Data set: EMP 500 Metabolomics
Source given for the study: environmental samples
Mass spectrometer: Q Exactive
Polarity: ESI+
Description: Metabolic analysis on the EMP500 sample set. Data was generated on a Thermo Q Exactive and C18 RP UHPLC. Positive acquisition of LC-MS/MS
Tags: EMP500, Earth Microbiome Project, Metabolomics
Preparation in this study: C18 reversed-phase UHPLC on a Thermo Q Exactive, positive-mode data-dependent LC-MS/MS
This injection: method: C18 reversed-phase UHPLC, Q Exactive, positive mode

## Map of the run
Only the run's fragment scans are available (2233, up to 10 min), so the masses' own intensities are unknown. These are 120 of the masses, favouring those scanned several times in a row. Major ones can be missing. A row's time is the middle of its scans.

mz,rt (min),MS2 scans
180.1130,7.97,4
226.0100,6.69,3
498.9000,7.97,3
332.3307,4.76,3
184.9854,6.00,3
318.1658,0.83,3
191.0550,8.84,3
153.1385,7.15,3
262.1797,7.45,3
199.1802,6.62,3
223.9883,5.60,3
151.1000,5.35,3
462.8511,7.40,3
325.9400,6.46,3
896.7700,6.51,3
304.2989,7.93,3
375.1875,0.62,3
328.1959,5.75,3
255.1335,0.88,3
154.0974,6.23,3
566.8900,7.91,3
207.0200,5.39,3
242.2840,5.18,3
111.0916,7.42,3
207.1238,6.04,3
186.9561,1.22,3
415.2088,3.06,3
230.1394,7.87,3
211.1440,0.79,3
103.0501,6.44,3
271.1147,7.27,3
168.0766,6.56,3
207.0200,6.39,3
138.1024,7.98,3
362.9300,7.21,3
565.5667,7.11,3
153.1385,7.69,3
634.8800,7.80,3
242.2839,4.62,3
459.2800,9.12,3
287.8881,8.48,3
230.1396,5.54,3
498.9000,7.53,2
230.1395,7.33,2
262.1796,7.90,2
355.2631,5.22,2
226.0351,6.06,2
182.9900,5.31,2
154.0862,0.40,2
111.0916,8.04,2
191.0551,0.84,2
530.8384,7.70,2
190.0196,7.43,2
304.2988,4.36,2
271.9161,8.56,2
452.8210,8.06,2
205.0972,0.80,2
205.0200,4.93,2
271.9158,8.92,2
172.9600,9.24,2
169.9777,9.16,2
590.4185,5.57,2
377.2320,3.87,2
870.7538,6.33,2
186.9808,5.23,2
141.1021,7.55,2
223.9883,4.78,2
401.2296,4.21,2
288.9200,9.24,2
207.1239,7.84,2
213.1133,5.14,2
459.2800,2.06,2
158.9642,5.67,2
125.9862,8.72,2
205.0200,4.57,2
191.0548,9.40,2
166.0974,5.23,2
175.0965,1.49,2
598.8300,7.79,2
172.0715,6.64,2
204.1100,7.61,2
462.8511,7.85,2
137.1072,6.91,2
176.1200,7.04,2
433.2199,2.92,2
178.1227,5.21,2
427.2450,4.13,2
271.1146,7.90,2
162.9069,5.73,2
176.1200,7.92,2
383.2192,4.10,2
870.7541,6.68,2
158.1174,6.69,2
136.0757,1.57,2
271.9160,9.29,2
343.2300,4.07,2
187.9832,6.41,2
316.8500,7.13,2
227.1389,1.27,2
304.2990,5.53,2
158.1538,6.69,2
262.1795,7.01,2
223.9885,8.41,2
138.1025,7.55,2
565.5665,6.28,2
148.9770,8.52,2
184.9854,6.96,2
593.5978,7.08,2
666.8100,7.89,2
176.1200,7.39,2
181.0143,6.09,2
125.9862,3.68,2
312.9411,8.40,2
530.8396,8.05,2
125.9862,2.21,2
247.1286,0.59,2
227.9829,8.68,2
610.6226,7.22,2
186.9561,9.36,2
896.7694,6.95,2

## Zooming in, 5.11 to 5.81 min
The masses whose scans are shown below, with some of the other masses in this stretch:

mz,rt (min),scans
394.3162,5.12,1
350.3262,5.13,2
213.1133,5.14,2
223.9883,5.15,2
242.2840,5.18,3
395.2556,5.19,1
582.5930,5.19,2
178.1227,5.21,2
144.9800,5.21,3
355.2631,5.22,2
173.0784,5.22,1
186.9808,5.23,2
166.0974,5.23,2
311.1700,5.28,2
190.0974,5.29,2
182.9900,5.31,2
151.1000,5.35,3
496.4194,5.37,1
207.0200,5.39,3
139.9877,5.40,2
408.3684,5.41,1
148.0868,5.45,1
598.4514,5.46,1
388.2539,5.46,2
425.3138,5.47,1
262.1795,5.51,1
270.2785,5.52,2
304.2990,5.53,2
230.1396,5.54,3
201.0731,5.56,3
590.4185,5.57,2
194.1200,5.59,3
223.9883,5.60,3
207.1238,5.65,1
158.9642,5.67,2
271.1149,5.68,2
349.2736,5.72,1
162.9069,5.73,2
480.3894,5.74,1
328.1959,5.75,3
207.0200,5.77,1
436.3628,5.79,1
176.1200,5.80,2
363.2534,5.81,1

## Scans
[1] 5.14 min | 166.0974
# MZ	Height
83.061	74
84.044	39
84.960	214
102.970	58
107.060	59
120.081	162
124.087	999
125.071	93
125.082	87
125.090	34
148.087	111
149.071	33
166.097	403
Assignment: C8H12N3O+; most likely C8H11N3O as [M+H]+. No structure assigned. Estimated probability 0.84.
Annotated peaks:
  166.097 C8H12N3O+ (precursor)
  148.087 C8H10N3+ (loss of H2O)
  125.071 C6H9N2O+ (loss of C2H3N)
  124.087 C6H10N3+ (loss of C2H2O)
  107.060 C6H7N2+ (loss of C2H5NO)
  83.061 C4H7N2+ (loss of C4H5NO)

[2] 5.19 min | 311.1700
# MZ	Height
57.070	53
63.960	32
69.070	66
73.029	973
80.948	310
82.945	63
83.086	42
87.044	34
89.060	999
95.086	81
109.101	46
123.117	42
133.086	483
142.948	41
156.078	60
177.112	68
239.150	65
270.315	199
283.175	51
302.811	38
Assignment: Tentatively O=COCCOCCOCCOCCOCCOCCO or a related isomer (C13H26O8, [M+H]+). Estimated probability 0.52.
Candidates for C13H26O8 [M+H]+, with the chance of each:
  O=COCCOCCOCCOCCOCCOCCO: 0.45
  not listed: 0.55
Annotated peaks:
  283.175 C12H27O7+ (loss of CO)
  239.150 C10H23O6+ (loss of C3H4O2)
  177.112 C8H17O4+
  133.086 C6H13O3+
  123.117 C9H15+
  109.101 C8H13+
  95.086 C7H11+
  89.060 C4H9O2+
  83.086 C6H11+
  73.029 C3H5O2+
  69.070 C5H9+
  57.070 C4H9+

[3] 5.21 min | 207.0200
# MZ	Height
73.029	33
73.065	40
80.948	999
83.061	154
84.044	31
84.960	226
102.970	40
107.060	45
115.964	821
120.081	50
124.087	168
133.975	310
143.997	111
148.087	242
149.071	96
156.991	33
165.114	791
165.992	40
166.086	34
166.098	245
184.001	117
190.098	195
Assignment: No confident match or formula.

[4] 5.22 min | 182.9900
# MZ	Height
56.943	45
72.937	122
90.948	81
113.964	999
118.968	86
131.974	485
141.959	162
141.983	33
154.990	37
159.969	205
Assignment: Reads as inorganic or metal-containing ion. Estimated probability 0.80.

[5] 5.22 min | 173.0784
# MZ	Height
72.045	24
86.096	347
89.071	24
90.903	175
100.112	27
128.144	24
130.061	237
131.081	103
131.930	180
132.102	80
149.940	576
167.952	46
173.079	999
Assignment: By mass alone: 131.081 C5H11N2O2+.

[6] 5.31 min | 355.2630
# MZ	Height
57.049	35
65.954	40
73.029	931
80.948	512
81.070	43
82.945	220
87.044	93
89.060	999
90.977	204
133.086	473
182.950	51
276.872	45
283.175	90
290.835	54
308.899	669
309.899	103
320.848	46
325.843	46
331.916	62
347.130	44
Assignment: Composition C24H35O2+; not identified further. A better scan would help confirm this. Much of the strong signal is not assigned to this ion.

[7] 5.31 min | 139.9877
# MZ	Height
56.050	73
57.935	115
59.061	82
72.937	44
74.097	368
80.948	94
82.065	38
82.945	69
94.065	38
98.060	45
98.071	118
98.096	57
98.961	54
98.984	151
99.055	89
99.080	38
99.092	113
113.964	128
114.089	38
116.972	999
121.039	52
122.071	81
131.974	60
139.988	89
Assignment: Reads as inorganic or metal-containing ion. A better scan would help confirm this. Estimated probability 0.78.

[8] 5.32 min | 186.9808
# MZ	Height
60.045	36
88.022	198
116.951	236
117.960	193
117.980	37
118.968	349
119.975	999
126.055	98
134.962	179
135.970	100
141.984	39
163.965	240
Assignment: Reads as inorganic or metal-containing ion. Estimated probability 0.80.

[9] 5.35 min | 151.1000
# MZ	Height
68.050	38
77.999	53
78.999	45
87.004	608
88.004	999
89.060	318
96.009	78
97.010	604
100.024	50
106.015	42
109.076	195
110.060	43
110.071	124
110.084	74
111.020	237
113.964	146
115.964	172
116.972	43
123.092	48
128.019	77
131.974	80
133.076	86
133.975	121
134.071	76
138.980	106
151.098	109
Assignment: Not annotated.

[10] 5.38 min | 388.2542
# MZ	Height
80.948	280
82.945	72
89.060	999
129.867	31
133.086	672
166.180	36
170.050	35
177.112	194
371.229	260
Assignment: [M+NH4]+ of C16H34O9, probably Octaethylene glycol, OCCOCCOCCOCCOCCOCCOCCOCCO. Estimated probability 0.89. Class: Organooxygen compounds.
Candidates for C16H34O9 [M+NH4]+, with the chance of each:
  Octaethylene glycol, OCCOCCOCCOCCOCCOCCOCCOCCO: 0.89
  not listed: 0.11
Annotated peaks:
  371.229 C16H35O9+ (loss of NH3)
  177.112 C8H17O4+
  133.086 C6H13O3+
  89.060 C4H9O2+

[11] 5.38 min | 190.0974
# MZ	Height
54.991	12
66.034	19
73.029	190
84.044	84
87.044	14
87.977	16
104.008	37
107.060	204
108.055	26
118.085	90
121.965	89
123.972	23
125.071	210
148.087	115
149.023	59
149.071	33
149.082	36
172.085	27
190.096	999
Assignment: C10H12N3O+; most likely C10H11N3O as [M+H]+. No structure assigned. Estimated probability 0.72.
Candidates for C10H11N3O [M+H]+, with the chance of each:
  Cc1cc(C)n2c(=O)cc(C)nc2n1 (in silico): 0.12
  not listed: 0.88
Annotated peaks:
  190.096 C10H12N3O+ (precursor)
  149.071 C8H9N2O+ (loss of C2H3N)
  148.087 C8H10N3+ (loss of C2H2O)
  125.071 C6H9N2O+ (loss of C4H3N)
  108.055 C5H6N3+ (loss of C5H6O)
  107.060 C6H7N2+ (loss of C4H5NO)
  84.044 C4H6NO+
  66.034 C4H4N+

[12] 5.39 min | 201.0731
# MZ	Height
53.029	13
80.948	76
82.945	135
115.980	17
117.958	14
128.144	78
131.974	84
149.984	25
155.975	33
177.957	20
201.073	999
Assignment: Reads as inorganic or metal-containing ion. Estimated probability 0.80.

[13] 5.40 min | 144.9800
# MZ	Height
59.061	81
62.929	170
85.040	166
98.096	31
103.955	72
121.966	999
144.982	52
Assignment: Reads as inorganic or metal-containing ion. A better scan would help confirm this. Estimated probability 0.78.

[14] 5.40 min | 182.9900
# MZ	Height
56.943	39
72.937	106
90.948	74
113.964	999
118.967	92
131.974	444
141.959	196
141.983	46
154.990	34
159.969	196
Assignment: Reads as inorganic or metal-containing ion. Estimated probability 0.80.

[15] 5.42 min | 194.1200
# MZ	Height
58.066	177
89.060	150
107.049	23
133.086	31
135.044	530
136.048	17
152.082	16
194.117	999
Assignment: C11H16NO2+; most likely C11H15NO2 as [M+H]+. No structure assigned. Estimated probability 0.89.
Annotated peaks:
  194.117 C11H16NO2+ (precursor)
  135.044 C8H7O2+ (loss of C3H9N)
  107.049 C7H7O+ (loss of C4H9NO)
  58.066 C3H8N+

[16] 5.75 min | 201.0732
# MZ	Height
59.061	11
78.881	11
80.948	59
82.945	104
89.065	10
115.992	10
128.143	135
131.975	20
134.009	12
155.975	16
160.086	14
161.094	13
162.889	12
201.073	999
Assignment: Reads as inorganic or metal-containing ion. A better scan would help confirm this. Estimated probability 0.78.

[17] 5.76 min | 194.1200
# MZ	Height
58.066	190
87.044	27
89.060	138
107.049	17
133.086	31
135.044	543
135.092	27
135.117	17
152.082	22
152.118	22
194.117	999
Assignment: C11H16NO2+; most likely C11H15NO2 as [M+H]+. No structure assigned. Estimated probability 0.89.
Annotated peaks:
  194.117 C11H16NO2+ (precursor)
  135.044 C8H7O2+ (loss of C3H9N)
  87.044 C4H7O2+
  58.066 C3H8N+

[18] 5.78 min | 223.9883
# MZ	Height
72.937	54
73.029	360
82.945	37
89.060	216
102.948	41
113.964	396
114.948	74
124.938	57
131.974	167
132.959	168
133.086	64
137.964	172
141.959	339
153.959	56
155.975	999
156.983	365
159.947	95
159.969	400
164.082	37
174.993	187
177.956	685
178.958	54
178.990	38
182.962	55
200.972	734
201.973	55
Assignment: Reads as inorganic or metal-containing ion. Estimated probability 0.80.

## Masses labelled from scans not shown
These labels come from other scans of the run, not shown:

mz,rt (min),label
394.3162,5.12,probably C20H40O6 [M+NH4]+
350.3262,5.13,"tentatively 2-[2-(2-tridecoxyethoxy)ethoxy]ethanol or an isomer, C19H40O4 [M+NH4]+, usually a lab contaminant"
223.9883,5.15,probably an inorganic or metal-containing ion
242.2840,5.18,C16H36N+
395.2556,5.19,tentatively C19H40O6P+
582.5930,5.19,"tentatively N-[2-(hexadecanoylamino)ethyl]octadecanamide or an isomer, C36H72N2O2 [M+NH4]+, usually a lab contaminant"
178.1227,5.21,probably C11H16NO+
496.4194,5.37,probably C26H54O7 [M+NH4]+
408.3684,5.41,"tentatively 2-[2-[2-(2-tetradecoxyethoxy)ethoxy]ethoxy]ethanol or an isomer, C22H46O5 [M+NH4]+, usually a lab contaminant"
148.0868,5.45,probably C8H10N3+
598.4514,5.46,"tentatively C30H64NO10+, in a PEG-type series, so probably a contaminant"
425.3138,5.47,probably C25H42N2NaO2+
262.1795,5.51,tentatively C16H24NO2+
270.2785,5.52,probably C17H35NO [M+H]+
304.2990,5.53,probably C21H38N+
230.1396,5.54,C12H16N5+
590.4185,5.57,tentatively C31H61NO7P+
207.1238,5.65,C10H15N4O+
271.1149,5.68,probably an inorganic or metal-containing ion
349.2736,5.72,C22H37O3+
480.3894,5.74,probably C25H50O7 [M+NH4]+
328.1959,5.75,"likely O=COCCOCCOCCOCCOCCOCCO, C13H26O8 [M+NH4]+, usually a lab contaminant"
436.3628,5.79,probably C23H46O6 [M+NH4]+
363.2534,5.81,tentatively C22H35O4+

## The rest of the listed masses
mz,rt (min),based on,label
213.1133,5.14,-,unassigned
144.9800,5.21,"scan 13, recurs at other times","probably an inorganic or metal-containing ion (perhaps background, or a peak's tail)"
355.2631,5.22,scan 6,probably C24H35O2+ (the spectrum may be mixed)
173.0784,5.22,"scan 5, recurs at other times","unassigned (perhaps background, or a peak's tail)"
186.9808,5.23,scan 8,probably an inorganic or metal-containing ion
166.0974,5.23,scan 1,probably C8H11N3O [M+H]+
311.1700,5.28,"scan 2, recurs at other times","tentatively O=COCCOCCOCCOCCOCCOCCO or an isomer, C13H26O8 [M+H]+, usually a lab contaminant (perhaps background, or a peak's tail)"
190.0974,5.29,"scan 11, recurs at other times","probably C10H11N3O [M+H]+ (perhaps background, or a peak's tail)"
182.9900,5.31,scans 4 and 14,probably an inorganic or metal-containing ion
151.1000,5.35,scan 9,unassigned
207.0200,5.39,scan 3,unassigned
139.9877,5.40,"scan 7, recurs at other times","probably an inorganic or metal-containing ion (perhaps background, or a peak's tail)"
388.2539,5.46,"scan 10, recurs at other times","likely Octaethylene glycol, C16H34O9 [M+NH4]+, usually a lab contaminant (perhaps background, or a peak's tail)"
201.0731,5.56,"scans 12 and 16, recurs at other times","probably an inorganic or metal-containing ion (perhaps background, or a peak's tail)"
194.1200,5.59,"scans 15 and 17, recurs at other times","probably C11H15NO2 [M+H]+ (perhaps background, or a peak's tail)"
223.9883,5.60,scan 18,probably an inorganic or metal-containing ion
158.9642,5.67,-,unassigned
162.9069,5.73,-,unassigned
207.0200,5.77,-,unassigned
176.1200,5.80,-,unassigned